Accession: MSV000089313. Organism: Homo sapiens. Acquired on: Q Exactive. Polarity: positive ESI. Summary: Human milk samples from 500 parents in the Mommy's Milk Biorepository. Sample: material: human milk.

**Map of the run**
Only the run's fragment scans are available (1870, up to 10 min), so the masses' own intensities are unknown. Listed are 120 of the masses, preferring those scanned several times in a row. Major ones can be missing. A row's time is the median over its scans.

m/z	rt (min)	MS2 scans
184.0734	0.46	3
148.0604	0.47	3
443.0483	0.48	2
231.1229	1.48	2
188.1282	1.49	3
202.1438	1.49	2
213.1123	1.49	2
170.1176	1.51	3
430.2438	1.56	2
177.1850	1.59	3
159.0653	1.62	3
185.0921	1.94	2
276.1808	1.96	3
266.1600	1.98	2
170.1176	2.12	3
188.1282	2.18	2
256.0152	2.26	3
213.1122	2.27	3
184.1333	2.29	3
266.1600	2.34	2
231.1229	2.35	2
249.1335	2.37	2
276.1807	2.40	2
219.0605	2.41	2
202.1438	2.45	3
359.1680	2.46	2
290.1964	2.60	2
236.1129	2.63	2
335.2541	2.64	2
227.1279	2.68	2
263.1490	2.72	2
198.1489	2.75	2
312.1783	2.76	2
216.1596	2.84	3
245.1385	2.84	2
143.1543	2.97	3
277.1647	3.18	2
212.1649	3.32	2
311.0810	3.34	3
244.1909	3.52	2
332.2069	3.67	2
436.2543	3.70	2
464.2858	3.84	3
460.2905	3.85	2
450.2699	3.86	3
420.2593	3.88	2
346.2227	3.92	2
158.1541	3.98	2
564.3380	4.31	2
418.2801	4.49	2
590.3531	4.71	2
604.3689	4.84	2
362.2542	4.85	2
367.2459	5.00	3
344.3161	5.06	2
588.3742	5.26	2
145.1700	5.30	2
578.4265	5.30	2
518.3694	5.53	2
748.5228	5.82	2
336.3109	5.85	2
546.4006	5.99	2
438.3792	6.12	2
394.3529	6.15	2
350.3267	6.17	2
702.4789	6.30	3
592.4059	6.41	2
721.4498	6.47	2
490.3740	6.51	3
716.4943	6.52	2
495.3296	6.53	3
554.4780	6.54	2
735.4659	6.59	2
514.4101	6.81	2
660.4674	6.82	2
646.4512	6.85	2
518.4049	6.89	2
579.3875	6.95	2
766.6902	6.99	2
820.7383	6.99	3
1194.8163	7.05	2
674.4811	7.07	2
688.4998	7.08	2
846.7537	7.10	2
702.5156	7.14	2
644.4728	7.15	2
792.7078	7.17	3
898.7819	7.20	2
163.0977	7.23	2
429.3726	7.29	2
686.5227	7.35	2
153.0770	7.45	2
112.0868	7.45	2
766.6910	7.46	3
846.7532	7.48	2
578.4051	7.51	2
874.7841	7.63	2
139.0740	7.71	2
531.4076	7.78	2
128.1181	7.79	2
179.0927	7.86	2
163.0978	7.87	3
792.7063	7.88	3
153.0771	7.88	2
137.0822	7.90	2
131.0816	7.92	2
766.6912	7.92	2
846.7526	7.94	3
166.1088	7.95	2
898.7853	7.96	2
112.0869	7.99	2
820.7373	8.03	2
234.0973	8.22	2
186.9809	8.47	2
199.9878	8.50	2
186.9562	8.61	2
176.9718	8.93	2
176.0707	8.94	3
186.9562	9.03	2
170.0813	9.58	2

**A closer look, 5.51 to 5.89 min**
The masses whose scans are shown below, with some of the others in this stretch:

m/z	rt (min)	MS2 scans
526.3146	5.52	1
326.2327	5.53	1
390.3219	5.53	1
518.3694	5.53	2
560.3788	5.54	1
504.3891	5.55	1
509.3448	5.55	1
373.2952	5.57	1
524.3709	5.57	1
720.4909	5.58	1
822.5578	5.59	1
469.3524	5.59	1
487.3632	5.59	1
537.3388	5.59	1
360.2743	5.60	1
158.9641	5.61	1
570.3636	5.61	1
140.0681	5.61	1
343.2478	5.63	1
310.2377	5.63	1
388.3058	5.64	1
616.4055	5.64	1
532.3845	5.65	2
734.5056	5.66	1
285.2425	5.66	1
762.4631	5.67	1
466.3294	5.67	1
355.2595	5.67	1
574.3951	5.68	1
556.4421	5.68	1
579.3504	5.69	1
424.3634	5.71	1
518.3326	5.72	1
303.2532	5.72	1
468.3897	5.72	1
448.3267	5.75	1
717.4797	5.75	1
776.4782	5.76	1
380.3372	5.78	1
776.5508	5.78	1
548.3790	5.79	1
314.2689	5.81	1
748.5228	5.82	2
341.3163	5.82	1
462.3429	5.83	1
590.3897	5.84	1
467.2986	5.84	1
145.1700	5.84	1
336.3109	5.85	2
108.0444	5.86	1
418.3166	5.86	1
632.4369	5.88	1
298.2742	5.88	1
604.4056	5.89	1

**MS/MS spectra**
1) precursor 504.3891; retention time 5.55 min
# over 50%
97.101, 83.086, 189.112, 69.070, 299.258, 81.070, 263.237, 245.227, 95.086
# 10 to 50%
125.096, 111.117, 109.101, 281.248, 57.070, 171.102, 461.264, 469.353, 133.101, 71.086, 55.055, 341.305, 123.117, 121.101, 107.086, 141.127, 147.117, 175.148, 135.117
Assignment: [M+NH4]+ of C27H50O7; a weak lead is 9-(8-carboxyoctanoyloxy)-10-hydroxyoctadecanoic acid, CCCCCCCCC(O)C(CCCCCCCC(=O)O)OC(=O)CCCCCCCC(=O)O or something close to it. (p = 0.50).
Peak formulas, by exact mass:
- 469.353 C27H49O6+ (loss of H2O + NH3)
- 341.305 C21H41O3+
- 299.258 C18H35O3+
- 281.248 C18H33O2+
- 263.237 C18H31O+
- 245.227 C18H29+
- 189.112 C9H17O4+
- 175.148 C13H19+
- 171.102 C9H15O3+
- 147.117 C11H15+
- 141.127 C9H17O+
- 135.117 C10H15+
- 133.101 C10H13+
- 125.096 C8H13O+
- 123.117 C9H15+
- 121.101 C9H13+
- 111.117 C8H15+
- 109.101 C8H13+
- 107.086 C8H11+
- 97.101 C7H13+
- 95.086 C7H11+
- 83.086 C6H11+
- 81.070 C6H9+
- 71.086 C5H11+
- 69.070 C5H9+
- 57.070 C4H9+
- 55.055 C4H7+
Chance of each structure for C27H50O7 [M+NH4]+:
- 9-(8-carboxyoctanoyloxy)-10-hydroxyoctadecanoic acid, CCCCCCCCC(O)C(CCCCCCCC(=O)O)OC(=O)CCCCCCCC(=O)O, p=0.32
- none of these, p=0.68

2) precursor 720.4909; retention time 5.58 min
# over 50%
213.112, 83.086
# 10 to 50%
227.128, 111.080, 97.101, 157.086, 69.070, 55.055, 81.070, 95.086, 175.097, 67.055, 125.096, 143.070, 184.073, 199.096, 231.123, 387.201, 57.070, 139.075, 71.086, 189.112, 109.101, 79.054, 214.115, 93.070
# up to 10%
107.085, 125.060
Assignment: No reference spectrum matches. Formula candidates: C37H70NO12+ 0.31. Small ions: 157.086 C8H13O3+, 143.070 C7H11O3+, 125.096 C8H13O+, 125.060 C7H9O2+, 111.080 C7H11O+, 109.101 C8H13+, 107.085 C8H11+, 97.101 C7H13+, 95.086 C7H11+, 93.070 C7H9+, 83.086 C6H11+, 81.070 C6H9+, 79.054 C6H7+, 71.086 C5H11+, 69.070 C5H9+, 67.055 C5H7+, 57.070 C4H9+, 55.055 C4H7+.

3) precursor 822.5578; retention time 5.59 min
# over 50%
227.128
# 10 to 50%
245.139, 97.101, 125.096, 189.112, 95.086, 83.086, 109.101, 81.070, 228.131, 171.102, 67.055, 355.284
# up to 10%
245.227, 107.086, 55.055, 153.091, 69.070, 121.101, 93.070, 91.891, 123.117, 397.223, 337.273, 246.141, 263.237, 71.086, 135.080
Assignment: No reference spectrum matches. No confident formula. Small ions: 171.102 C9H15O3+, 153.091 C9H13O2+, 125.096 C8H13O+, 123.117 C9H15+, 121.101 C9H13+, 109.101 C8H13+, 107.086 C8H11+, 97.101 C7H13+, 95.086 C7H11+, 93.070 C7H9+, 83.086 C6H11+, 81.070 C6H9+, 69.070 C5H9+, 67.055 C5H7+, 55.055 C4H7+.

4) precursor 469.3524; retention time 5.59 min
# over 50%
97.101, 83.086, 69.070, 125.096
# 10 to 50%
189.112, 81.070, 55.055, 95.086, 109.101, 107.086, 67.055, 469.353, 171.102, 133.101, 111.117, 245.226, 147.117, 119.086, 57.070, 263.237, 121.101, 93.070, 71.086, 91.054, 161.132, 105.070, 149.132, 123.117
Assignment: Elutes with scan 1, and the two masses fit one molecule, C27H50O7, as [M+NH4]+ there and [M+H-H2O]+ here. So this ion is probably C27H49O6+.
Peak formulas, by exact mass:
- 469.353 C27H49O6+ precursor
- 263.237 C18H31O+
- 245.226 C18H29+
- 189.112 C9H17O4+
- 171.102 C9H15O3+
- 161.132 C12H17+
- 149.132 C11H17+
- 147.117 C11H15+
- 133.101 C10H13+
- 125.096 C8H13O+
- 123.117 C9H15+
- 121.101 C9H13+
- 119.086 C9H11+
- 111.117 C8H15+
- 109.101 C8H13+
- 107.086 C8H11+
- 105.070 C8H9+
- 97.101 C7H13+
- 95.086 C7H11+
- 93.070 C7H9+
- 91.054 C7H7+
- 83.086 C6H11+
- 81.070 C6H9+
- 71.086 C5H11+
- 69.070 C5H9+
- 67.055 C5H7+
- 57.070 C4H9+
- 55.055 C4H7+

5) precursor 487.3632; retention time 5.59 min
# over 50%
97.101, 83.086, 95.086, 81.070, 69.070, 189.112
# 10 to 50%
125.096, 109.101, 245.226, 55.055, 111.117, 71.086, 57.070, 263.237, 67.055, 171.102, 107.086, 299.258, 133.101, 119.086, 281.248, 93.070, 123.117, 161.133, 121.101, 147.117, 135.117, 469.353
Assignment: Comes out with scan 1, and the two masses fit one molecule, C27H50O7, as [M+NH4]+ there and [M+H]+ here. The ion is then C27H51O7+.
Peak formulas, by exact mass:
- 469.353 C27H49O6+ (loss of H2O)
- 299.258 C18H35O3+
- 281.248 C18H33O2+
- 263.237 C18H31O+
- 245.226 C18H29+
- 189.112 C9H17O4+
- 171.102 C9H15O3+
- 161.133 C12H17+
- 147.117 C11H15+
- 135.117 C10H15+
- 133.101 C10H13+
- 125.096 C8H13O+
- 123.117 C9H15+
- 121.101 C9H13+
- 119.086 C9H11+
- 111.117 C8H15+
- 109.101 C8H13+
- 107.086 C8H11+
- 97.101 C7H13+
- 95.086 C7H11+
- 93.070 C7H9+
- 83.086 C6H11+
- 81.070 C6H9+
- 71.086 C5H11+
- 69.070 C5H9+
- 67.055 C5H7+
- 57.070 C4H9+
- 55.055 C4H7+

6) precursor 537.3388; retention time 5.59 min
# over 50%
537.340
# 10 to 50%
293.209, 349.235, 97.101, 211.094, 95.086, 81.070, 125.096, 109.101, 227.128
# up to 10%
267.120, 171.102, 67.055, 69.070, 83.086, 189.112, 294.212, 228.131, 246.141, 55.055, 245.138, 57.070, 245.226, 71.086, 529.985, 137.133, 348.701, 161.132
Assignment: Ion formula probably C28H50NaO8+.
Peak formulas, by exact mass:
- 537.340 C28H50NaO8+ precursor
- 349.235 C19H34NaO4+
- 293.209 C16H30NaO3+
- 267.120 C12H20NaO5+
- 246.141 C19H18+•
- 245.226 C18H29+
- 245.138 C12H21O5+
- 227.128 C12H19O4+
- 211.094 C9H16NaO4+
- 189.112 C9H17O4+
- 171.102 C9H15O3+
- 161.132 C12H17+
- 137.133 C10H17+
- 125.096 C8H13O+
- 109.101 C8H13+
- 97.101 C7H13+
- 95.086 C7H11+
- 83.086 C6H11+
- 81.070 C6H9+
- 71.086 C5H11+
- 69.070 C5H9+
- 67.055 C5H7+
- 57.070 C4H9+
- 55.055 C4H7+

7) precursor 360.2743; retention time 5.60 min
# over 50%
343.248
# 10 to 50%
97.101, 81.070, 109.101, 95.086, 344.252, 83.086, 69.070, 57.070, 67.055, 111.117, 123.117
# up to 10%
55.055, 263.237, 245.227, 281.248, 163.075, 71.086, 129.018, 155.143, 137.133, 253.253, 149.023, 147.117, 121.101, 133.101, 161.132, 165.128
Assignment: Ion C19H38NO5+, likely [M+NH4]+ of C19H34O5; structure open. (p = 0.99).
Peak formulas, by exact mass:
- 343.248 C19H35O5+ (loss of NH3)
- 281.248 C18H33O2+ (loss of CH5NO3)
- 263.237 C18H31O+
- 253.253 C17H33O+
- 245.227 C18H29+
- 165.128 C11H17O+
- 163.075 C10H11O2+
- 161.132 C12H17+
- 155.143 C10H19O+
- 147.117 C11H15+
- 137.133 C10H17+
- 133.101 C10H13+
- 129.018 C5H5O4+
- 123.117 C9H15+
- 121.101 C9H13+
- 111.117 C8H15+
- 109.101 C8H13+
- 97.101 C7H13+
- 95.086 C7H11+
- 83.086 C6H11+
- 81.070 C6H9+
- 71.086 C5H11+
- 69.070 C5H9+
- 67.055 C5H7+
- 57.070 C4H9+
- 55.055 C4H7+

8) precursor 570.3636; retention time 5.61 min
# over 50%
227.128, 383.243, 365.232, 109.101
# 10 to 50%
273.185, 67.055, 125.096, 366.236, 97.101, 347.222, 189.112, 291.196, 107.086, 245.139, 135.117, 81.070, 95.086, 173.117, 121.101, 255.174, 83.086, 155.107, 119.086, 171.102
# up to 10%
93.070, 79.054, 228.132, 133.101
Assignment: Ion C30H52NO9+, likely [M+NH4]+ of C30H48O9; structure open. (p = 0.99).
Peak formulas, by exact mass:
- 383.243 C21H35O6+
- 365.232 C21H33O5+
- 347.222 C21H31O4+
- 291.196 C18H27O3+
- 273.185 C18H25O2+
- 255.174 C18H23O+
- 245.139 C12H21O5+
- 227.128 C12H19O4+
- 189.112 C9H17O4+
- 173.117 C9H17O3+
- 171.102 C9H15O3+
- 155.107 C9H15O2+
- 135.117 C10H15+
- 133.101 C10H13+
- 125.096 C8H13O+
- 121.101 C9H13+
- 119.086 C9H11+
- 109.101 C8H13+
- 107.086 C8H11+
- 97.101 C7H13+
- 95.086 C7H11+
- 93.070 C7H9+
- 83.086 C6H11+
- 81.070 C6H9+
- 79.054 C6H7+
- 67.055 C5H7+

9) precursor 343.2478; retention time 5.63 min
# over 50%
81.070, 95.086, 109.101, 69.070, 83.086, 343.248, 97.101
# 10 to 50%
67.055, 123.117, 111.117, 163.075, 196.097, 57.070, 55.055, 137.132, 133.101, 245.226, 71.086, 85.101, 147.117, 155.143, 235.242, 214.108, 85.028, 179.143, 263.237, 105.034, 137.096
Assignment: Comes out with scan 7, and together they fit one molecule, C19H34O5, as [M+NH4]+ there and [M+H]+ here. The ion is then C19H35O5+.
Peak formulas, by exact mass:
- 343.248 C19H35O5+ precursor
- 263.237 C18H31O+ (loss of CH4O4)
- 245.226 C18H29+
- 235.242 C17H31+
- 179.143 C12H19O+
- 163.075 C10H11O2+
- 155.143 C10H19O+
- 147.117 C11H15+
- 137.132 C10H17+
- 137.096 C9H13O+
- 133.101 C10H13+
- 123.117 C9H15+
- 111.117 C8H15+
- 109.101 C8H13+
- 105.034 C7H5O+
- 97.101 C7H13+
- 95.086 C7H11+
- 85.101 C6H13+
- 85.028 C4H5O2+
- 83.086 C6H11+
- 81.070 C6H9+
- 71.086 C5H11+
- 69.070 C5H9+
- 67.055 C5H7+
- 57.070 C4H9+
- 55.055 C4H7+

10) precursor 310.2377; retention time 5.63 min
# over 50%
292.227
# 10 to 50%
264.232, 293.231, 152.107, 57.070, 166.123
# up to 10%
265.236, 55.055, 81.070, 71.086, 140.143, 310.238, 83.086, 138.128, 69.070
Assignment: Ion C18H32NO3+, likely [M+H]+ of C18H31NO3; structure open. (p = 0.96).
Peak formulas, by exact mass:
- 310.238 C18H32NO3+ precursor
- 292.227 C18H30NO2+ (loss of H2O)
- 264.232 C17H30NO+ (loss of CH2O2)
- 166.123 C10H16NO+
- 152.107 C9H14NO+
- 140.143 C9H18N+
- 138.128 C9H16N+
- 83.086 C6H11+
- 81.070 C6H9+
- 71.086 C5H11+
- 69.070 C5H9+
- 57.070 C4H9+
- 55.055 C4H7+
Chance of each structure for C18H31NO3 [M+H]+:
- CCCCCCCCc1cc(CCCCCCC(=O)O)on1 (in silico), p=0.08
- CCCCCCCC1=NOC(CCCCC2CCC(=O)O2)C1, p=0.06
- none of these, p=0.86

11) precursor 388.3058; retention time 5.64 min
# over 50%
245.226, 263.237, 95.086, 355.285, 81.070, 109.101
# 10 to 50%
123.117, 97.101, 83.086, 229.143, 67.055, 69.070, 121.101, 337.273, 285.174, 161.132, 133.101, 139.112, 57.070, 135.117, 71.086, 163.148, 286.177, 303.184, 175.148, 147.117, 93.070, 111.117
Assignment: Ion formula probably C21H42NO5+. (p = 0.88).
Peak formulas, by exact mass:
- 263.237 C18H31O+
- 245.226 C18H29+
- 229.143 C12H21O4+
- 175.148 C13H19+
- 163.148 C12H19+
- 161.132 C12H17+
- 147.117 C11H15+
- 139.112 C9H15O+
- 135.117 C10H15+
- 133.101 C10H13+
- 123.117 C9H15+
- 121.101 C9H13+
- 111.117 C8H15+
- 109.101 C8H13+
- 97.101 C7H13+
- 95.086 C7H11+
- 93.070 C7H9+
- 83.086 C6H11+
- 81.070 C6H9+
- 71.086 C5H11+
- 69.070 C5H9+
- 67.055 C5H7+
- 57.070 C4H9+

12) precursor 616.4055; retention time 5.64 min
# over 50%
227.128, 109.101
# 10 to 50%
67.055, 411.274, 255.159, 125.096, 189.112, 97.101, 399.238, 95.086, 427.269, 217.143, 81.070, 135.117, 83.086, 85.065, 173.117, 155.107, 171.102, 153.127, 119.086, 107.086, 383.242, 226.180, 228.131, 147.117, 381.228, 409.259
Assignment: Ion C32H58NO10+, likely [M+NH4]+ of C32H54O10; structure open. (p = 0.85).
Peak formulas, by exact mass:
- 427.269 C23H39O7+
- 411.274 C23H39O6+
- 409.259 C23H37O6+
- 399.238 C21H35O7+
- 383.242 C21H35O6+
- 381.228 C21H33O6+
- 255.159 C14H23O4+
- 227.128 C12H19O4+
- 226.180 C13H24NO2+
- 217.143 C11H21O4+
- 189.112 C9H17O4+
- 173.117 C9H17O3+
- 171.102 C9H15O3+
- 155.107 C9H15O2+
- 153.127 C10H17O+
- 147.117 C11H15+
- 135.117 C10H15+
- 125.096 C8H13O+
- 119.086 C9H11+
- 109.101 C8H13+
- 107.086 C8H11+
- 97.101 C7H13+
- 95.086 C7H11+
- 85.065 C5H9O+
- 83.086 C6H11+
- 81.070 C6H9+
- 67.055 C5H7+

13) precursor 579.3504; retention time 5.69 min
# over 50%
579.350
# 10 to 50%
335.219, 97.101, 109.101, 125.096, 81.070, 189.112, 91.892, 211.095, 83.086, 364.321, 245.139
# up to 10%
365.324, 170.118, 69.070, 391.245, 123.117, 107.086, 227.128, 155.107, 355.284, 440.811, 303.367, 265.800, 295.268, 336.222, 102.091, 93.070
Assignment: Ion C30H52NaO9+, likely [M+Na]+ of C30H52O9; structure open. Another ion of the same compound would help confirm this. (p = 0.72).
Peak formulas, by exact mass:
- 579.350 C30H52NaO9+ precursor
- 391.245 C21H36NaO5+
- 355.284 C21H39O4+
- 335.219 C18H32NaO4+
- 245.139 C12H21O5+
- 227.128 C12H19O4+
- 211.095 C9H16NaO4+
- 189.112 C9H17O4+
- 155.107 C9H15O2+
- 125.096 C8H13O+
- 123.117 C9H15+
- 109.101 C8H13+
- 107.086 C8H11+
- 97.101 C7H13+
- 93.070 C7H9+
- 83.086 C6H11+
- 81.070 C6H9+
- 69.070 C5H9+

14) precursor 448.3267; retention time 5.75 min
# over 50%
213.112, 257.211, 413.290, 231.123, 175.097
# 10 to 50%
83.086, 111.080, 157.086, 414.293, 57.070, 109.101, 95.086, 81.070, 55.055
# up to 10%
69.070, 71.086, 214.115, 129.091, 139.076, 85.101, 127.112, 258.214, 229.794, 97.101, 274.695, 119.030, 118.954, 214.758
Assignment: Ion formula probably C23H46NO7+.
Peak formulas, by exact mass:
- 413.290 C23H41O6+ (loss of H2O + NH3)
- 257.211 C15H29O3+
- 231.123 C11H19O5+
- 213.112 C11H17O4+
- 175.097 C8H15O4+
- 157.086 C8H13O3+
- 139.076 C8H11O2+
- 129.091 C7H13O2+
- 127.112 C8H15O+
- 111.080 C7H11O+
- 109.101 C8H13+
- 97.101 C7H13+
- 95.086 C7H11+
- 85.101 C6H13+
- 83.086 C6H11+
- 81.070 C6H9+
- 71.086 C5H11+
- 69.070 C5H9+
- 57.070 C4H9+
- 55.055 C4H7+

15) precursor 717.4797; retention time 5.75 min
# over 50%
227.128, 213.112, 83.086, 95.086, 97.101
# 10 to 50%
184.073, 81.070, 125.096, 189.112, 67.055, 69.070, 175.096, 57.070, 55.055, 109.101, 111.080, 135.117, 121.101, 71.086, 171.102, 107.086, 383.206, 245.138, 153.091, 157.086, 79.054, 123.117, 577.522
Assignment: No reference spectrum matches. Formula candidates: C38H69O12+ 0.45. Small ions: 171.102 C9H15O3+, 157.086 C8H13O3+, 135.117 C10H15+, 125.096 C8H13O+, 123.117 C9H15+, 121.101 C9H13+, 111.080 C7H11O+, 109.101 C8H13+, 107.086 C8H11+, 97.101 C7H13+, 95.086 C7H11+, 83.086 C6H11+, 81.070 C6H9+, 79.054 C6H7+, 71.086 C5H11+, 69.070 C5H9+, 67.055 C5H7+, 57.070 C4H9+, 55.055 C4H7+.

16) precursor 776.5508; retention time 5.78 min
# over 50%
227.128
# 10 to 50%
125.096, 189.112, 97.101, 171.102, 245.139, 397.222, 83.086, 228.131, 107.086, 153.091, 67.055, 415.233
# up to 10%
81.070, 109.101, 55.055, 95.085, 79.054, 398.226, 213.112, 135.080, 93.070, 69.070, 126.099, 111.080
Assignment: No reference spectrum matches. No confident formula. Small ions: 171.102 C9H15O3+, 125.096 C8H13O+, 109.101 C8H13+, 107.086 C8H11+, 97.101 C7H13+, 95.085 C7H11+, 83.086 C6H11+, 81.070 C6H9+, 79.054 C6H7+, 67.055 C5H7+, 55.055 C4H7+.

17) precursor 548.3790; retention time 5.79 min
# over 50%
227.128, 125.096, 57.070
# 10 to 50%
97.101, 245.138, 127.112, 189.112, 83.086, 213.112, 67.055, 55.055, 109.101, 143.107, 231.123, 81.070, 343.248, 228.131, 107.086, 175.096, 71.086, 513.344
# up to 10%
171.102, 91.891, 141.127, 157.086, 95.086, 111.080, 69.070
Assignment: Ion formula probably C28H54NO9+.
Peak formulas, by exact mass:
- 513.344 C28H49O8+ (loss of H2O + NH3)
- 343.248 C19H35O5+
- 245.138 C12H21O5+
- 231.123 C11H19O5+
- 227.128 C12H19O4+
- 213.112 C11H17O4+
- 189.112 C9H17O4+
- 175.096 C8H15O4+
- 171.102 C9H15O3+
- 157.086 C8H13O3+
- 143.107 C8H15O2+
- 141.127 C9H17O+
- 127.112 C8H15O+
- 125.096 C8H13O+
- 111.080 C7H11O+
- 109.101 C8H13+
- 107.086 C8H11+
- 97.101 C7H13+
- 95.086 C7H11+
- 83.086 C6H11+
- 81.070 C6H9+
- 71.086 C5H11+
- 69.070 C5H9+
- 67.055 C5H7+
- 57.070 C4H9+
- 55.055 C4H7+

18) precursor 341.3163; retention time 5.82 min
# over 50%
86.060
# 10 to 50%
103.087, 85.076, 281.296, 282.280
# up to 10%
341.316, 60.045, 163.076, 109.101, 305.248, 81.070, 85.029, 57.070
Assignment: Ion C20H41N2O2+, likely [M+H]+ of C20H40N2O2; structure open. (p = 0.95).
Peak formulas, by exact mass:
- 341.316 C20H41N2O2+ precursor
- 282.280 C18H36NO+ (loss of C2H5NO)
- 281.296 C18H37N2+ (loss of C2H4O2)
- 109.101 C8H13+
- 103.087 C4H11N2O+
- 86.060 C4H8NO+
- 85.076 C4H9N2+
- 85.029 C4H5O2+
- 81.070 C6H9+
- 60.045 C2H6NO+
- 57.070 C4H9+
Chance of each structure for C20H40N2O2 [M+H]+:
- CCCCCCCCCCCCCCCC(=O)NCCNC(C)=O (in silico), p=0.20
- none of these, p=0.80

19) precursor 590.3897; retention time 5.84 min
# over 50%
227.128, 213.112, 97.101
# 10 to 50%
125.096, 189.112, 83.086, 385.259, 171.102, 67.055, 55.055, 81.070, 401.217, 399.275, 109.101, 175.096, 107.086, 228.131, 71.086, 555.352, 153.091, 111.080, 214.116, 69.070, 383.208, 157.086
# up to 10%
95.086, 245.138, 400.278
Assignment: Ion formula probably C30H56NO10+. (p = 0.65).
Peak formulas, by exact mass:
- 555.352 C30H51O9+ (loss of H2O + NH3)
- 401.217 C20H33O8+
- 399.275 C22H39O6+
- 385.259 C21H37O6+
- 245.138 C12H21O5+
- 227.128 C12H19O4+
- 213.112 C11H17O4+
- 189.112 C9H17O4+
- 175.096 C8H15O4+
- 171.102 C9H15O3+
- 157.086 C8H13O3+
- 153.091 C9H13O2+
- 125.096 C8H13O+
- 111.080 C7H11O+
- 109.101 C8H13+
- 107.086 C8H11+
- 97.101 C7H13+
- 95.086 C7H11+
- 83.086 C6H11+
- 81.070 C6H9+
- 71.086 C5H11+
- 69.070 C5H9+
- 67.055 C5H7+
- 55.055 C4H7+

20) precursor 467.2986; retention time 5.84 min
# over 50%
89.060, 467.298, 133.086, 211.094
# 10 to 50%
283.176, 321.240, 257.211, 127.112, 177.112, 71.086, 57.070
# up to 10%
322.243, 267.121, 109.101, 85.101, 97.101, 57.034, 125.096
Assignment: Ion formula probably C24H44NaO7+.
Peak formulas, by exact mass:
- 467.298 C24H44NaO7+ precursor
- 321.240 C18H34NaO3+
- 283.176 C12H27O7+
- 267.121 C12H20NaO5+
- 257.211 C15H29O3+
- 211.094 C9H16NaO4+
- 127.112 C8H15O+
- 125.096 C8H13O+
- 109.101 C8H13+
- 97.101 C7H13+
- 85.101 C6H13+
- 71.086 C5H11+
- 57.070 C4H9+
- 57.034 C3H5O+

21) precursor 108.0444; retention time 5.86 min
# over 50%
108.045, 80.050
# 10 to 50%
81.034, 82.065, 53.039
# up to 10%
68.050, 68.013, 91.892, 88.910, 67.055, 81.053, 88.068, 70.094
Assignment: Composition C6H6NO+; not identified further. (p = 1.00).
Peak formulas, by exact mass:
- 108.045 C6H6NO+ precursor
- 81.034 C5H5O+ (loss of HCN)
- 80.050 C5H6N+ (loss of CO)
- 68.013 C3H2NO+ (loss of C3H4)
- 53.039 C4H5+ (loss of C2HNO)

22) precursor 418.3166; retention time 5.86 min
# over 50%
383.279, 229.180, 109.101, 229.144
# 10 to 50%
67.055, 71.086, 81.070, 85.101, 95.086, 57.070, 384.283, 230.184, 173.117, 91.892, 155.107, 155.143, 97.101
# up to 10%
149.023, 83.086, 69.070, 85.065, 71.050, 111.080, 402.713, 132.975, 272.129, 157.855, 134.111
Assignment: Ion formula probably C22H44NO6+.
Peak formulas, by exact mass:
- 383.279 C22H39O5+ (loss of H2O + NH3)
- 229.180 C13H25O3+
- 229.144 C12H21O4+
- 173.117 C9H17O3+
- 155.143 C10H19O+
- 155.107 C9H15O2+
- 149.023 C8H5O3+
- 111.080 C7H11O+
- 109.101 C8H13+
- 97.101 C7H13+
- 95.086 C7H11+
- 85.101 C6H13+
- 85.065 C5H9O+
- 83.086 C6H11+
- 81.070 C6H9+
- 71.086 C5H11+
- 71.050 C4H7O+
- 69.070 C5H9+
- 67.055 C5H7+
- 57.070 C4H9+

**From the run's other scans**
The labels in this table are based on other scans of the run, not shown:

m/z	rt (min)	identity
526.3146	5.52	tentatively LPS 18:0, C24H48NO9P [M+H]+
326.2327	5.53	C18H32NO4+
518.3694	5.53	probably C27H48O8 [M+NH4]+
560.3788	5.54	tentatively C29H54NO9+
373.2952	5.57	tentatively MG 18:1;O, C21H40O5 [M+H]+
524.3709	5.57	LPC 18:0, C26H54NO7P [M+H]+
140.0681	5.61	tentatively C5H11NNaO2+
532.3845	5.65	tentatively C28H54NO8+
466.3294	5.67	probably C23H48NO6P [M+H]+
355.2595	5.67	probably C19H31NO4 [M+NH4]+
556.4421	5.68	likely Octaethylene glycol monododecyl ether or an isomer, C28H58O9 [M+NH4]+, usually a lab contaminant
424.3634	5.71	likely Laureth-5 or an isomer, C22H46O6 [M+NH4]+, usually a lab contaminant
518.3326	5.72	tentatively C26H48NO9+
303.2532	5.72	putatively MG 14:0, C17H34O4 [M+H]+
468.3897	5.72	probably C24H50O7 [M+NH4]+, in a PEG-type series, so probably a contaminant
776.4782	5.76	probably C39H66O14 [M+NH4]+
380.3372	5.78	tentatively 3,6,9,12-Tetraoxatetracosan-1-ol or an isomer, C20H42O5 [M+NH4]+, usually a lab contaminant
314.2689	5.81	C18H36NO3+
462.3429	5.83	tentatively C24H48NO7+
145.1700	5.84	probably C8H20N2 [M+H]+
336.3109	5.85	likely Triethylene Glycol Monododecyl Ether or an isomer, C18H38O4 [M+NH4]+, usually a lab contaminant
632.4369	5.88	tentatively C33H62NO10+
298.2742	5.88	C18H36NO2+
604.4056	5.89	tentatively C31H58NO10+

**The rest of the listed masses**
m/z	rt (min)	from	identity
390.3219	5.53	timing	probably [M+NH4]+ of the molecule that gives 373.2952 (tentatively MG 18:1;O)
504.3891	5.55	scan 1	tentatively 9-(8-carboxyoctanoyloxy)-10-hydroxyoctadecanoic acid or an isomer, C27H50O7 [M+NH4]+
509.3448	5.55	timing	probably [M+Na]+ of the molecule that gives 504.3891 (C27H50O7)
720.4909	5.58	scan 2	not assigned
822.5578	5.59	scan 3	not assigned
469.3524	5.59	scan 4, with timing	probably [M+H-H2O]+ of the molecule that gives 504.3891 (C27H50O7)
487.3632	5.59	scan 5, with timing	probably [M+H]+ of the molecule that gives 504.3891 (C27H50O7)
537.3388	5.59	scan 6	tentatively C28H50NaO8+
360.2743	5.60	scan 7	probably C19H34O5 [M+NH4]+
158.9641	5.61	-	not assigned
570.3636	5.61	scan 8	probably C30H48O9 [M+NH4]+
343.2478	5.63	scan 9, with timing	probably [M+H]+ of the molecule that gives 360.2743 (C19H34O5)
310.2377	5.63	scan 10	probably C18H31NO3 [M+H]+
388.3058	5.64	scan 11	tentatively C21H42NO5+
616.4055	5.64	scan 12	probably C32H54O10 [M+NH4]+
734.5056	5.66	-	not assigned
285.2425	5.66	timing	probably [M+H-H2O]+ of the molecule that gives 303.2532 (putatively MG 14:0)
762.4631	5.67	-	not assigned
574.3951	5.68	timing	probably [M+NH4]+ of the molecule that gives 579.3504 (C30H52O9)
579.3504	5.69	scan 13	probably C30H52O9 [M+Na]+
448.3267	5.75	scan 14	tentatively C23H46NO7+
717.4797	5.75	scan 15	not assigned
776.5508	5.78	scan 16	not assigned
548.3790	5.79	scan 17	tentatively C28H54NO9+
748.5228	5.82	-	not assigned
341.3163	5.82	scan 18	probably C20H40N2O2 [M+H]+
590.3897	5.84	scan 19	tentatively C30H56NO10+
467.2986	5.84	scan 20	tentatively C24H44NaO7+
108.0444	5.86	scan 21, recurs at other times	C6H6NO+ (perhaps background, or a peak's tail)
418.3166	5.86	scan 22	tentatively C22H44NO6+

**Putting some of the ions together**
- At 5.55 min, 4 masses probably come from one molecule, tentatively 9-(8-carboxyoctanoyloxy)-10-hydroxyoctadecanoic acid or an isomer (C27H50O7): 504.3891 [M+NH4]+, 487.3632 [M+H]+, 509.3448 [M+Na]+ and 469.3524 [M+H-H2O]+.
- At 5.57 min, 2 masses probably come from one molecule, tentatively MG 18:1;O (C21H40O5): 373.2952 [M+H]+ and 390.3219 [M+NH4]+.
- At 5.60 min, 2 masses probably come from one molecule, C19H34O5: 360.2743 [M+NH4]+ and 343.2478 [M+H]+.
- At 5.69 min, 2 masses probably come from one molecule, C30H52O9: 579.3504 [M+Na]+ and 574.3951 [M+NH4]+.
- At 5.72 min, 2 masses probably come from one molecule, putatively MG 14:0 (C17H34O4): 303.2532 [M+H]+ and 285.2425 [M+H-H2O]+.